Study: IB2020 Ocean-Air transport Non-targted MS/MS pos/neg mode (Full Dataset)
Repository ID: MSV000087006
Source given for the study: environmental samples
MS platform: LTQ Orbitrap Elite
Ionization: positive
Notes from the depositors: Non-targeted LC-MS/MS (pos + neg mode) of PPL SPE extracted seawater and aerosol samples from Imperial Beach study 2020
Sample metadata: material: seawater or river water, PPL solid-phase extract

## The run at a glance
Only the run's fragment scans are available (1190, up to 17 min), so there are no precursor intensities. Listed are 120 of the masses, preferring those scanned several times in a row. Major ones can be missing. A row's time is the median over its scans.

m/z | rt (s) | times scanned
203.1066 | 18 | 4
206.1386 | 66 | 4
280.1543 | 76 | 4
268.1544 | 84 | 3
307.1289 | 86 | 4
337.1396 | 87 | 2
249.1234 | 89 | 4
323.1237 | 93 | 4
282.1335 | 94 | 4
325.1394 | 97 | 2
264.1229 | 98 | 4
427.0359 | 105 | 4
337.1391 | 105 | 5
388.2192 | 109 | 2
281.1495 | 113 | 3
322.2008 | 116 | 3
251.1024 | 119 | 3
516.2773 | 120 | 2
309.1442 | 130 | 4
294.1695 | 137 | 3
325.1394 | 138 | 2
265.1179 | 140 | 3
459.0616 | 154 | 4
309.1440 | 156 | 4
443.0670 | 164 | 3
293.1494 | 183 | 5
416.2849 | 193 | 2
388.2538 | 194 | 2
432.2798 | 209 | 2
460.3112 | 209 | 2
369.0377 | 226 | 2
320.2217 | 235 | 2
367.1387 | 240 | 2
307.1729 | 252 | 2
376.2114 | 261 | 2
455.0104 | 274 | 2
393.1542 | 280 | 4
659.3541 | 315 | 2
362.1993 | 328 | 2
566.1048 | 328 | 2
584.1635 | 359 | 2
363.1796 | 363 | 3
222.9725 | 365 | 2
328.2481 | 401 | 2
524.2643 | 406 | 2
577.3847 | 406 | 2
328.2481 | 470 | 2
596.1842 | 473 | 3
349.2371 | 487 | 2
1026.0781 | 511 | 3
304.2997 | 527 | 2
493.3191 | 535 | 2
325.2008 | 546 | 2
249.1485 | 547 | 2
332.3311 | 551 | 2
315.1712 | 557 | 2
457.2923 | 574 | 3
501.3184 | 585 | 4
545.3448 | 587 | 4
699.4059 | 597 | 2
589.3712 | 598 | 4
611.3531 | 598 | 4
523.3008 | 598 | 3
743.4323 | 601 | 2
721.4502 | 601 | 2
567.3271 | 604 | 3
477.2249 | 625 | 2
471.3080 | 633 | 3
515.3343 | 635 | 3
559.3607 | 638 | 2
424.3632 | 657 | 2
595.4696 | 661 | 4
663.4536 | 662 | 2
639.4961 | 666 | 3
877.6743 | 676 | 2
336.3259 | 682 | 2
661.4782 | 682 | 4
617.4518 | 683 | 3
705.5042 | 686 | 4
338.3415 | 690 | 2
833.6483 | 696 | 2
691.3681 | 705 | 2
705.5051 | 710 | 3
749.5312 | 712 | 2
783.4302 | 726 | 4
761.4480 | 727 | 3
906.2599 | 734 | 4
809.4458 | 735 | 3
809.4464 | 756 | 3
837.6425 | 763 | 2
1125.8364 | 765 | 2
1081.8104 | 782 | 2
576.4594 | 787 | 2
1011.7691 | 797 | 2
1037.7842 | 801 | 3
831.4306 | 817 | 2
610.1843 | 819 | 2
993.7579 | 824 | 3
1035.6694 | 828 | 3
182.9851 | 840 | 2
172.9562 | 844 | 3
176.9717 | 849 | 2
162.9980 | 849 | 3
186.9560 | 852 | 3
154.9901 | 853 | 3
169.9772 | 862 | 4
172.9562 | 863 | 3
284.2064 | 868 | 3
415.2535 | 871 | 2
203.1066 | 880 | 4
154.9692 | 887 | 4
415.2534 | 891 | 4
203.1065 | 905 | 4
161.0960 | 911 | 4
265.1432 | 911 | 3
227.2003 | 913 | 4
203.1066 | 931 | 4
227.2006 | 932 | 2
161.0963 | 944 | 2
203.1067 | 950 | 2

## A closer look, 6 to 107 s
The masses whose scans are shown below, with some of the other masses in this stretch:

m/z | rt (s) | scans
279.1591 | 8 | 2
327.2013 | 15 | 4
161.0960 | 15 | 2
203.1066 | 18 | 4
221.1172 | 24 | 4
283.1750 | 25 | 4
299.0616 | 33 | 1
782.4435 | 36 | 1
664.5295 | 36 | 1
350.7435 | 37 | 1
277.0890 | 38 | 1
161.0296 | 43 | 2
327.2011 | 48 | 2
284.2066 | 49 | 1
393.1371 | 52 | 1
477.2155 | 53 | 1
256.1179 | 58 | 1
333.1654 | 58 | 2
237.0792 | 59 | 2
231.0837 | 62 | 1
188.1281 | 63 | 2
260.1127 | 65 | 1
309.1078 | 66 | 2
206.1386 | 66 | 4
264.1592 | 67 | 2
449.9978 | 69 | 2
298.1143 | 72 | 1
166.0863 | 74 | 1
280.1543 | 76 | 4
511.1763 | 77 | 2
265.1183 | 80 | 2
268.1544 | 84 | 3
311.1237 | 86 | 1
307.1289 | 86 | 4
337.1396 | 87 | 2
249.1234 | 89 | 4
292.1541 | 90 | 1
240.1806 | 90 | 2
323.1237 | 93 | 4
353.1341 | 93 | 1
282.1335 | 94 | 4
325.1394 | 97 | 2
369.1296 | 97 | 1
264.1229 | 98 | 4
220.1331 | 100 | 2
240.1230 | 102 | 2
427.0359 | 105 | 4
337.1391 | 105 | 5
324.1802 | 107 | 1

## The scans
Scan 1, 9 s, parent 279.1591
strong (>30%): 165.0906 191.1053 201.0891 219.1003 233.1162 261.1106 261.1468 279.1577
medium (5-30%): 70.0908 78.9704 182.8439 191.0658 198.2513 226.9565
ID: Ion formula C16H23O4+; adduct and structure open. Confidence 0.99.
Fragment ions:
- 165.0906: C10H13O2+
- 191.1053: C12H15O2+ (loss of C4H8O2)
- 201.0891: C13H13O2+
- 219.1003: C13H15O3+ (loss of C3H8O)
- 233.1162: C14H17O3+ (loss of C2H6O)
- 261.1468: C16H21O3+ (loss of H2O)
- 279.1577: C16H23O4+ precursor
Possible structures for C16H22O4 [M+H]+ (probability):
- alpha-Cehc, Cc1c(C)c2c(c(C)c1O)CCC(C)(CCC(=O)O)O2 (14%)
- Cc1c(C)c2c(c(C)c1O)CC(CC(=O)O)C(C)(C)O2 (6%)
- COc1c2c(c(C(C)(C)O)c3c1OCCC3)OCCC2 (4%)
- none of these (76%)

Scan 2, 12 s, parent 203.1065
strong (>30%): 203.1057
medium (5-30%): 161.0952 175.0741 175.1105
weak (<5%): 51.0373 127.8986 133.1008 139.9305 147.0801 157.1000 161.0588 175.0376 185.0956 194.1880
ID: Ion formula C13H15O2+; adduct and structure open. Confidence 1.00.
Fragment ions:
- 133.1008: C10H13+ (loss of C3H2O2)
- 147.0801: C10H11O+ (loss of C3H4O)
- 157.1000: C12H13+ (loss of CH2O2)
- 161.0588: C10H9O2+ (loss of C3H6)
- 161.0952: C11H13O+ (loss of C2H2O)
- 175.0741: C11H11O2+ (loss of C2H4)
- 175.1105: C12H15O+ (loss of CO)
- 185.0956: C13H13O+ (loss of H2O)
- 203.1057: C13H15O2+ precursor

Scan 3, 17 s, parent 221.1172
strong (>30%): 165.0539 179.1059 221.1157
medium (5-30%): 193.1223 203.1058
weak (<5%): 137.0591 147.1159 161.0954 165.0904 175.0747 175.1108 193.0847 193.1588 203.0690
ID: Ion formula C13H17O3+; adduct and structure open. Confidence 1.00.
Fragment ions:
- 137.0591: C8H9O2+ (loss of C5H8O)
- 147.1159: C11H15+ (loss of C2H2O3)
- 161.0954: C11H13O+ (loss of C2H4O2)
- 165.0539: C9H9O3+ (loss of C4H8)
- 165.0904: C10H13O2+ (loss of C3H4O)
- 175.0747: C11H11O2+ (loss of C2H6O)
- 175.1108: C12H15O+ (loss of CH2O2)
- 179.1059: C11H15O2+ (loss of C2H2O)
- 193.0847: C11H13O3+ (loss of C2H4)
- 193.1223: C12H17O2+ (loss of CO)
- 203.1058: C13H15O2+ (loss of H2O)
- 221.1157: C13H17O3+ precursor

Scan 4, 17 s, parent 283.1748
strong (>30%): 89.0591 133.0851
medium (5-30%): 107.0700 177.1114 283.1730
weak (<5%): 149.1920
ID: Ion formula C12H27O7+; adduct and structure open. Possibly formed in the source. Confidence 1.00.
Fragment ions:
- 89.0591: C4H9O2+
- 107.0700: C4H11O3+
- 133.0851: C6H13O3+
- 177.1114: C8H17O4+
- 283.1730: C12H27O7+ precursor

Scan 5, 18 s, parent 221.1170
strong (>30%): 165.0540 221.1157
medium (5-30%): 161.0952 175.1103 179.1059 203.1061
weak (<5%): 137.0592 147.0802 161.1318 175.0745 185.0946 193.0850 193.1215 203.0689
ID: Ion formula C13H17O3+; adduct and structure open. Confidence 1.00.
Fragment ions:
- 137.0592: C8H9O2+ (loss of C5H8O)
- 147.0802: C10H11O+ (loss of C3H6O2)
- 161.0952: C11H13O+ (loss of C2H4O2)
- 165.0540: C9H9O3+ (loss of C4H8)
- 175.0745: C11H11O2+ (loss of C2H6O)
- 175.1103: C12H15O+ (loss of CH2O2)
- 179.1059: C11H15O2+ (loss of C2H2O)
- 185.0946: C13H13O+ (loss of 2 H2O)
- 193.0850: C11H13O3+ (loss of C2H4)
- 193.1215: C12H17O2+ (loss of CO)
- 203.1061: C13H15O2+ (loss of H2O)
- 221.1157: C13H17O3+ precursor

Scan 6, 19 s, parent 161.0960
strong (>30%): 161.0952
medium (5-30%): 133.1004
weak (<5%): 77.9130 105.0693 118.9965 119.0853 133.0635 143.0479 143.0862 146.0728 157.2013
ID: Ion formula C11H13O+; adduct and structure open. Confidence 1.00.
Fragment ions:
- 105.0693: C8H9+ (loss of C3H4O)
- 119.0853: C9H11+ (loss of C2H2O)
- 133.0635: C9H9O+ (loss of C2H4)
- 133.1004: C10H13+ (loss of CO)
- 161.0952: C11H13O+ precursor

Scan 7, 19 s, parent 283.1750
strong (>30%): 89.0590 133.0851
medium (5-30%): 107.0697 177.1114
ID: Ion formula C12H27O7+; adduct and structure open. Confidence 1.00. Likely class: Organooxygen compounds. Possibly formed in the source.
Fragment ions:
- 89.0590: C4H9O2+
- 107.0697: C4H11O3+
- 133.0851: C6H13O3+
- 177.1114: C8H17O4+

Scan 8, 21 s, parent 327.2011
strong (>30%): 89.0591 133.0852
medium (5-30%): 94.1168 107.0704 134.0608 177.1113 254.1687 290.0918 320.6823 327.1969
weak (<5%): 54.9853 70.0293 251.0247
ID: [M+H]+ of C14H30O8: heptaethylene glycol, OCCOCCOCCOCCOCCOCCOCCO, or an isomer much like it. Confidence 0.91.
Fragment ions:
- 89.0591: C4H9O2+
- 107.0704: C4H11O3+
- 133.0852: C6H13O3+
- 177.1113: C8H17O4+
- 327.1969: C14H31O8+ precursor
Possible structures for C14H30O8 [M+H]+ (probability):
- heptaethylene glycol, OCCOCCOCCOCCOCCOCCOCCO (47%)
- none of these (53%)

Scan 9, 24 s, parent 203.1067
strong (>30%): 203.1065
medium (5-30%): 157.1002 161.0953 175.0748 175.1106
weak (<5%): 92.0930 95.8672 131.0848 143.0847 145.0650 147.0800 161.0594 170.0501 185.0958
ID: Ion formula C13H15O2+; adduct and structure open. Confidence 1.00.
Fragment ions:
- 131.0848: C10H11+ (loss of C3H4O2)
- 143.0847: C11H11+ (loss of C2H4O2)
- 145.0650: C10H9O+ (loss of C3H6O)
- 147.0800: C10H11O+ (loss of C3H4O)
- 157.1002: C12H13+ (loss of CH2O2)
- 161.0594: C10H9O2+ (loss of C3H6)
- 161.0953: C11H13O+ (loss of C2H2O)
- 175.0748: C11H11O2+ (loss of C2H4)
- 175.1106: C12H15O+ (loss of CO)
- 185.0958: C13H13O+ (loss of H2O)
- 203.1065: C13H15O2+ precursor

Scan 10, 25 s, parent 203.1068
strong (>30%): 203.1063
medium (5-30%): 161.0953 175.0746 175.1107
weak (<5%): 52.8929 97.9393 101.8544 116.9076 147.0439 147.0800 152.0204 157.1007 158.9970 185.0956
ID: Ion formula C13H15O2+; adduct and structure open. Confidence 1.00.
Fragment ions:
- 147.0439: C9H7O2+ (loss of C4H8)
- 147.0800: C10H11O+ (loss of C3H4O)
- 157.1007: C12H13+ (loss of CH2O2)
- 161.0953: C11H13O+ (loss of C2H2O)
- 175.0746: C11H11O2+ (loss of C2H4)
- 175.1107: C12H15O+ (loss of CO)
- 185.0956: C13H13O+ (loss of H2O)
- 203.1063: C13H15O2+ precursor

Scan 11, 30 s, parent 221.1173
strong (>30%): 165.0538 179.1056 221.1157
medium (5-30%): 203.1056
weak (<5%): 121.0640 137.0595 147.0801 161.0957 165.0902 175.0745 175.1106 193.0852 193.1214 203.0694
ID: Ion formula C13H17O3+; adduct and structure open. Confidence 1.00.
Fragment ions:
- 121.0640: C8H9O+
- 137.0595: C8H9O2+ (loss of C5H8O)
- 147.0801: C10H11O+ (loss of C3H6O2)
- 161.0957: C11H13O+ (loss of C2H4O2)
- 165.0538: C9H9O3+ (loss of C4H8)
- 165.0902: C10H13O2+ (loss of C3H4O)
- 175.0745: C11H11O2+ (loss of C2H6O)
- 175.1106: C12H15O+ (loss of CH2O2)
- 179.1056: C11H15O2+ (loss of C2H2O)
- 193.0852: C11H13O3+ (loss of C2H4)
- 193.1214: C12H17O2+ (loss of CO)
- 203.1056: C13H15O2+ (loss of H2O)
- 221.1157: C13H17O3+ precursor

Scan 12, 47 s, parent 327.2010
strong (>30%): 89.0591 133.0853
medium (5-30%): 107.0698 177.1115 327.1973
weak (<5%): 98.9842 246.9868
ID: [M+H]+ of C14H30O8: heptaethylene glycol, OCCOCCOCCOCCOCCOCCOCCO, or an isomer much like it. Confidence 0.94.
Fragment ions:
- 89.0591: C4H9O2+
- 107.0698: C4H11O3+
- 133.0853: C6H13O3+
- 177.1115: C8H17O4+
- 327.1973: C14H31O8+ precursor
Possible structures for C14H30O8 [M+H]+ (probability):
- heptaethylene glycol, OCCOCCOCCOCCOCCOCCOCCO (48%)
- none of these (52%)

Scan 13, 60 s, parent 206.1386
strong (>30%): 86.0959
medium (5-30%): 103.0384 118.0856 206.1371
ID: Ion formula C9H20NO4+; adduct and structure open. Confidence 1.00.
Fragment ions:
- 86.0959: C5H12N+
- 103.0384: C4H7O3+
- 118.0856: C5H12NO2+ (loss of C4H8O2)
- 206.1371: C9H20NO4+ precursor

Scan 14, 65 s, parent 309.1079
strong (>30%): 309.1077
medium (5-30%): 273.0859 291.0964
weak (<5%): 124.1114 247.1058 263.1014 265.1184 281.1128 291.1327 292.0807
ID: Ion formula C14H17N2O6+; adduct and structure open. Confidence 1.00.
Fragment ions:
- 124.1114: C8H14N+
- 247.1058: C13H15N2O3+ (loss of CH2O3)
- 263.1014: C13H15N2O4+ (loss of CH2O2)
- 273.0859: C14H13N2O4+ (loss of 2 H2O)
- 281.1128: C13H17N2O5+ (loss of CO)
- 291.0964: C14H15N2O5+ (loss of H2O)
- 292.0807: C14H14NO6+ (loss of NH3)
- 309.1077: C14H17N2O6+ precursor
Possible structures (probability):
- Indicaxanthin, O=C([O-])C1=CC(=CC=[N+]2CCCC2C(=O)O)CC(C(=O)O)N1 as [M+H]+ (21%)
- O=C(O)C1=NC(C(=O)O)CC(C=CNC(CCCO)C(=O)O)=C1 as [M+H-H2O]+ (4%)
- none of these (75%)

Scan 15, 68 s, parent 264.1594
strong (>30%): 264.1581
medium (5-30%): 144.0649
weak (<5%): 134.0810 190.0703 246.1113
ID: Ion formula C15H22NO3+; adduct and structure open. Confidence 0.94.
Fragment ions:
- 134.0810: C5H12NO3+
- 144.0649: C6H10NO3+
- 264.1581: C15H22NO3+ precursor

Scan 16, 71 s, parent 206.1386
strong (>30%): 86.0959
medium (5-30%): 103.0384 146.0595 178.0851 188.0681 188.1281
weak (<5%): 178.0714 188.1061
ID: Likely formula C9H19NO4 ([M+H]+, ion C9H20NO4+). Confidence 0.96.
Fragment ions:
- 86.0959: C5H12N+
- 103.0384: C4H7O3+
- 188.1281: C9H18NO3+ (loss of H2O)
Possible structures for C9H19NO4 [M+H]+ (probability):
- 2,3-dihydroxypropyl (2S)-2-amino-4-methylpentanoate, CC(C)CC(N)C(=O)OCC(O)CO (in silico) (7%)
- CCC(C)C(N)C(=O)OCC(O)CO (in silico) (6%)
- none of these (87%)

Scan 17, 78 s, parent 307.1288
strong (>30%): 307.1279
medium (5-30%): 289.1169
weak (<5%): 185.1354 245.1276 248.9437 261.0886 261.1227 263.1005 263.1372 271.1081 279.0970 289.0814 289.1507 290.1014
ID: Ion formula C15H19N2O5+; adduct and structure open. Confidence 0.99.
Fragment ions:
- 245.1276: C14H17N2O2+ (loss of CH2O3)
- 261.1227: C14H17N2O3+ (loss of CH2O2)
- 263.1005: C13H15N2O4+ (loss of C2H4O)
- 263.1372: C14H19N2O3+ (loss of CO2)
- 279.0970: C13H15N2O5+ (loss of C2H4)
- 289.1169: C15H17N2O4+ (loss of H2O)
- 290.1014: C15H16NO5+ (loss of NH3)
- 307.1279: C15H19N2O5+ precursor

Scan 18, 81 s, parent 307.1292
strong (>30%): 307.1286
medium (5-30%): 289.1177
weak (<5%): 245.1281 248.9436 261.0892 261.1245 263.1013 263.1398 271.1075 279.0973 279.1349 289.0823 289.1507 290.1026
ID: Ion formula C15H19N2O5+; adduct and structure open. Confidence 0.99.
Fragment ions:
- 245.1281: C14H17N2O2+ (loss of CH2O3)
- 263.1013: C13H15N2O4+ (loss of C2H4O)
- 289.1177: C15H17N2O4+ (loss of H2O)
- 307.1286: C15H19N2O5+ precursor

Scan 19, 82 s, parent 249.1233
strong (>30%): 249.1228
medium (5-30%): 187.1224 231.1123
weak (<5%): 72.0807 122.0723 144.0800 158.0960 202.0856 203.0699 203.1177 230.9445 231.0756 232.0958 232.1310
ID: Ion formula C13H17N2O3+; adduct and structure open. Confidence 1.00.
Fragment ions:
- 72.0807: C4H10N+
- 144.0800: C10H10N+
- 158.0960: C11H12N+ (loss of C2H5NO3)
- 187.1224: C12H15N2+ (loss of CH2O3)
- 202.0856: C12H12NO2+ (loss of CH5NO)
- 203.0699: C12H11O3+ (loss of CH6N2)
- 203.1177: C12H15N2O+ (loss of CH2O2)
- 231.1123: C13H15N2O2+ (loss of H2O)
- 232.0958: C13H14NO3+ (loss of NH3)
- 249.1228: C13H17N2O3+ precursor

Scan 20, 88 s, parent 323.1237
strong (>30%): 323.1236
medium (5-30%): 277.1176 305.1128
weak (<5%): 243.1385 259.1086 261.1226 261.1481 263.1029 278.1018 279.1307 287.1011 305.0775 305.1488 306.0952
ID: Ion formula C15H19N2O6+; adduct and structure open. Confidence 0.99.
Fragment ions:
- 261.1226: C14H17N2O3+ (loss of CH2O3)
- 277.1176: C14H17N2O4+ (loss of CH2O2)
- 278.1018: C14H16NO5+ (loss of CH3NO)
- 287.1011: C15H15N2O4+ (loss of 2 H2O)
- 305.1128: C15H17N2O5+ (loss of H2O)
- 306.0952: C15H16NO6+ (loss of NH3)
- 323.1236: C15H19N2O6+ precursor

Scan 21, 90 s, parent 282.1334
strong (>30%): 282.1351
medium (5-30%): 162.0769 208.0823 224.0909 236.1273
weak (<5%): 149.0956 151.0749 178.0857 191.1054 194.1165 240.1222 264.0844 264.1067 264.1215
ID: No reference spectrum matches. Formula: undetermined. Losses from the precursor: H2O to 264.1215, C2H2O to 240.1222, CH2O2 to 236.1273. Small ions: 162.0769 C7H8N5+, 151.0749 C9H11O2+, 149.0956 C10H13O+.

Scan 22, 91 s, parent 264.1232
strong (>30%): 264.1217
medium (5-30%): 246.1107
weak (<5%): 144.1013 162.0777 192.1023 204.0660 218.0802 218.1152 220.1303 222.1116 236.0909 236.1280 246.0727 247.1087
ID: Ion formula C14H18NO4+; adduct and structure open. Confidence 1.00.
Fragment ions:
- 144.1013: C7H14NO2+
- 218.0802: C12H12NO3+ (loss of C2H6O)
- 222.1116: C12H16NO3+ (loss of C2H2O)
- 236.0909: C12H14NO4+ (loss of C2H4)
- 246.1107: C14H16NO3+ (loss of H2O)
- 264.1217: C14H18NO4+ precursor

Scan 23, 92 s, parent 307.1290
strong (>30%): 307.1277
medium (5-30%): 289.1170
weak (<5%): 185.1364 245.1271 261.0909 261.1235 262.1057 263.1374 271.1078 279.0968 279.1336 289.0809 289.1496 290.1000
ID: Ion formula C15H19N2O5+; adduct and structure open. Confidence 0.99.
Fragment ions:
- 245.1271: C14H17N2O2+ (loss of CH2O3)
- 262.1057: C14H16NO4+ (loss of CH3NO)
- 263.1374: C14H19N2O3+ (loss of CO2)
- 279.0968: C13H15N2O5+ (loss of C2H4)
- 279.1336: C14H19N2O4+ (loss of CO)
- 289.1170: C15H17N2O4+ (loss of H2O)
- 290.1000: C15H16NO5+ (loss of NH3)
- 307.1277: C15H19N2O5+ precursor

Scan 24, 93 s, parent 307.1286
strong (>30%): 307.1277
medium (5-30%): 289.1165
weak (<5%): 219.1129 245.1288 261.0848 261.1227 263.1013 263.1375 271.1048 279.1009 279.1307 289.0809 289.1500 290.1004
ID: Ion formula C15H19N2O5+; adduct and structure open. Confidence 0.99.
Fragment ions:
- 261.0848: C13H13N2O4+ (loss of C2H6O)
- 261.1227: C14H17N2O3+ (loss of CH2O2)
- 263.1013: C13H15N2O4+ (loss of C2H4O)
- 263.1375: C14H19N2O3+ (loss of CO2)
- 289.1165: C15H17N2O4+ (loss of H2O)
- 290.1004: C15H16NO5+ (loss of NH3)
- 307.1277: C15H19N2O5+ precursor

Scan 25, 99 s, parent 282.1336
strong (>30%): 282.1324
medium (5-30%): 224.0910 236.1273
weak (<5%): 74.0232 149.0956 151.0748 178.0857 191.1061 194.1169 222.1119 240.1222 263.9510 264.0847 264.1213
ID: Likely formula C14H19NO5 ([M+H]+, ion C14H20NO5+). Confidence 0.97. Likely class: Carboxylic acids and derivatives.
Fragment ions:
- 74.0232: C2H4NO2+
- 149.0956: C10H13O+
- 151.0748: C9H11O2+
- 178.0857: C10H12NO2+
- 191.1061: C12H15O2+ (loss of C2H5NO3)
- 194.1169: C11H16NO2+ (loss of C3H4O3)
- 222.1119: C12H16NO3+ (loss of C2H4O2)
- 224.0910: C11H14NO4+ (loss of C3H6O)
- 236.1273: C13H18NO3+ (loss of CH2O2)
- 240.1222: C12H18NO4+ (loss of C2H2O)
- 264.1213: C14H18NO4+ (loss of H2O)
- 282.1324: C14H20NO5+ precursor

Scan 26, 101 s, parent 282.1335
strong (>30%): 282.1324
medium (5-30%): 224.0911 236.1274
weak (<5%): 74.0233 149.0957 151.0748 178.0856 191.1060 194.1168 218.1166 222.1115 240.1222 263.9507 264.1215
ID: Likely formula C14H19NO5 ([M+H]+, ion C14H20NO5+). Confidence 0.97.
Fragment ions:
- 74.0233: C2H4NO2+
- 149.0957: C10H13O+
- 151.0748: C9H11O2+
- 178.0856: C10H12NO2+
- 191.1060: C12H15O2+ (loss of C2H5NO3)
- 194.1168: C11H16NO2+ (loss of C3H4O3)
- 218.1166: C13H16NO2+ (loss of CH2O2 + H2O)
- 222.1115: C12H16NO3+ (loss of C2H4O2)
- 224.0911: C11H14NO4+ (loss of C3H6O)
- 236.1274: C13H18NO3+ (loss of CH2O2)
- 240.1222: C12H18NO4+ (loss of C2H2O)
- 264.1215: C14H18NO4+ (loss of H2O)
- 282.1324: C14H20NO5+ precursor

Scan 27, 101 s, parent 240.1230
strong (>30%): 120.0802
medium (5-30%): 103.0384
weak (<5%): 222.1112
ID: Ion formula C12H18NO4+; adduct and structure open. Confidence 0.99.
Fragment ions:
- 103.0384: C4H7O3+
- 120.0802: C8H10N+
- 222.1112: C12H16NO3+ (loss of H2O)

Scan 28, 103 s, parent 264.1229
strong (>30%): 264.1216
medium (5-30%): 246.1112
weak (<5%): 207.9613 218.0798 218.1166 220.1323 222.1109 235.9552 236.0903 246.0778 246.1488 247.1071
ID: Likely formula C14H17NO4 ([M+H]+, ion C14H18NO4+). Confidence 0.71.
Fragment ions:
- 218.0798: C12H12NO3+ (loss of C2H6O)
- 218.1166: C13H16NO2+ (loss of CH2O2)
- 220.1323: C13H18NO2+ (loss of CO2)
- 222.1109: C12H16NO3+ (loss of C2H2O)
- 236.0903: C12H14NO4+ (loss of C2H4)
- 246.1112: C14H16NO3+ (loss of H2O)
- 264.1216: C14H18NO4+ precursor

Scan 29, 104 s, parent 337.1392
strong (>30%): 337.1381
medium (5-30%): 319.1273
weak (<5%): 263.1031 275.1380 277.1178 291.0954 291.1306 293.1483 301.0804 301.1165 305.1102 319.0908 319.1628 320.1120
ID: Tentative composition C16H21N2O6+. Confidence 0.85.
Fragment ions:
- 275.1380: C15H19N2O3+ (loss of CH2O3)
- 277.1178: C14H17N2O4+ (loss of C2H4O2)
- 291.0954: C14H15N2O5+ (loss of C2H6O)
- 293.1483: C15H21N2O4+ (loss of CO2)
- 301.1165: C16H17N2O4+ (loss of 2 H2O)
- 319.1273: C16H19N2O5+ (loss of H2O)
- 320.1120: C16H18NO6+ (loss of NH3)
- 337.1381: C16H21N2O6+ precursor

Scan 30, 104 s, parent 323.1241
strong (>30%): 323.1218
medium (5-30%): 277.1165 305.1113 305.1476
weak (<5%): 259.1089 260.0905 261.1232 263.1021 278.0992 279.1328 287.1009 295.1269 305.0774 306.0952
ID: Ion formula C15H19N2O6+; adduct and structure open. Confidence 0.99.
Fragment ions:
- 260.0905: C14H14NO4+ (loss of CH5NO2)
- 263.1021: C13H15N2O4+ (loss of C2H4O2)
- 277.1165: C14H17N2O4+ (loss of CH2O2)
- 279.1328: C14H19N2O4+ (loss of CO2)
- 287.1009: C15H15N2O4+ (loss of 2 H2O)
- 295.1269: C14H19N2O5+ (loss of CO)
- 305.1113: C15H17N2O5+ (loss of H2O)
- 306.0952: C15H16NO6+ (loss of NH3)
- 323.1218: C15H19N2O6+ precursor

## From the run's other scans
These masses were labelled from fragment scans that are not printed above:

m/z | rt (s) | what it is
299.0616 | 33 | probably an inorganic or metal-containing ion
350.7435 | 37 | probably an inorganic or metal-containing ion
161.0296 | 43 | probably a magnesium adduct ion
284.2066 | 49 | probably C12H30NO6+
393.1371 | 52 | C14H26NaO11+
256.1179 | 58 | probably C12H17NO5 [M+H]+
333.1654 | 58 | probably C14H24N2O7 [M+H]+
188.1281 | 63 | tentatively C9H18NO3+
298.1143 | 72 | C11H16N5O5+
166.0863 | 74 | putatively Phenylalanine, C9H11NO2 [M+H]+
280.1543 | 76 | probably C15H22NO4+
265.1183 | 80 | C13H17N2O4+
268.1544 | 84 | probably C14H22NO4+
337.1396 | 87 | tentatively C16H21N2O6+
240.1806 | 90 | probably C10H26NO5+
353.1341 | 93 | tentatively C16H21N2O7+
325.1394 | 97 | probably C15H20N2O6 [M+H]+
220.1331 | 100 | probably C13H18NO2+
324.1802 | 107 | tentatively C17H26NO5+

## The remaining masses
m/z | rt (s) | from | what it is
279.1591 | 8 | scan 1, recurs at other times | C16H23O4+ (perhaps background, or a peak's tail)
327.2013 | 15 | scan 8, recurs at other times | heptaethylene glycol or an isomer, C14H30O8 [M+H]+, usually a lab contaminant (perhaps background, or a peak's tail)
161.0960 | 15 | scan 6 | C11H13O+
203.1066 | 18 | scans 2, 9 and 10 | C13H15O2+
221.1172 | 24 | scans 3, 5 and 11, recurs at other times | C13H17O3+ (perhaps background, or a peak's tail)
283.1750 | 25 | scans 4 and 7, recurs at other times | C12H27O7+ (perhaps background, or a peak's tail)
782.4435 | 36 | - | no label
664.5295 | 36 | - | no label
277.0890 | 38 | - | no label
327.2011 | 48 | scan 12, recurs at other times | heptaethylene glycol or an isomer, C14H30O8 [M+H]+, usually a lab contaminant (perhaps background, or a peak's tail)
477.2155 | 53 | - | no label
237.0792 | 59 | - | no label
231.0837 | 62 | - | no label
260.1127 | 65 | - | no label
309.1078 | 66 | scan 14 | C14H17N2O6+
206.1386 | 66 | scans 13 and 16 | probably C9H19NO4 [M+H]+
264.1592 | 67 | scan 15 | C15H22NO3+
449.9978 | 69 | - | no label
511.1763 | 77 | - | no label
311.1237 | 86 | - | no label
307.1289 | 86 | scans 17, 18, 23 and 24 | C15H19N2O5+
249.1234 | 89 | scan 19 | C13H17N2O3+
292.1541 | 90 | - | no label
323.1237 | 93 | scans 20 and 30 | C15H19N2O6+
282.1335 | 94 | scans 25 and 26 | probably C14H19NO5 [M+H]+
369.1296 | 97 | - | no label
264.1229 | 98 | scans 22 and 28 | probably C14H17NO4 [M+H]+
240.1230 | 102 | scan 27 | C12H18NO4+
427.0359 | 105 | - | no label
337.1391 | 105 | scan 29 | tentatively C16H21N2O6+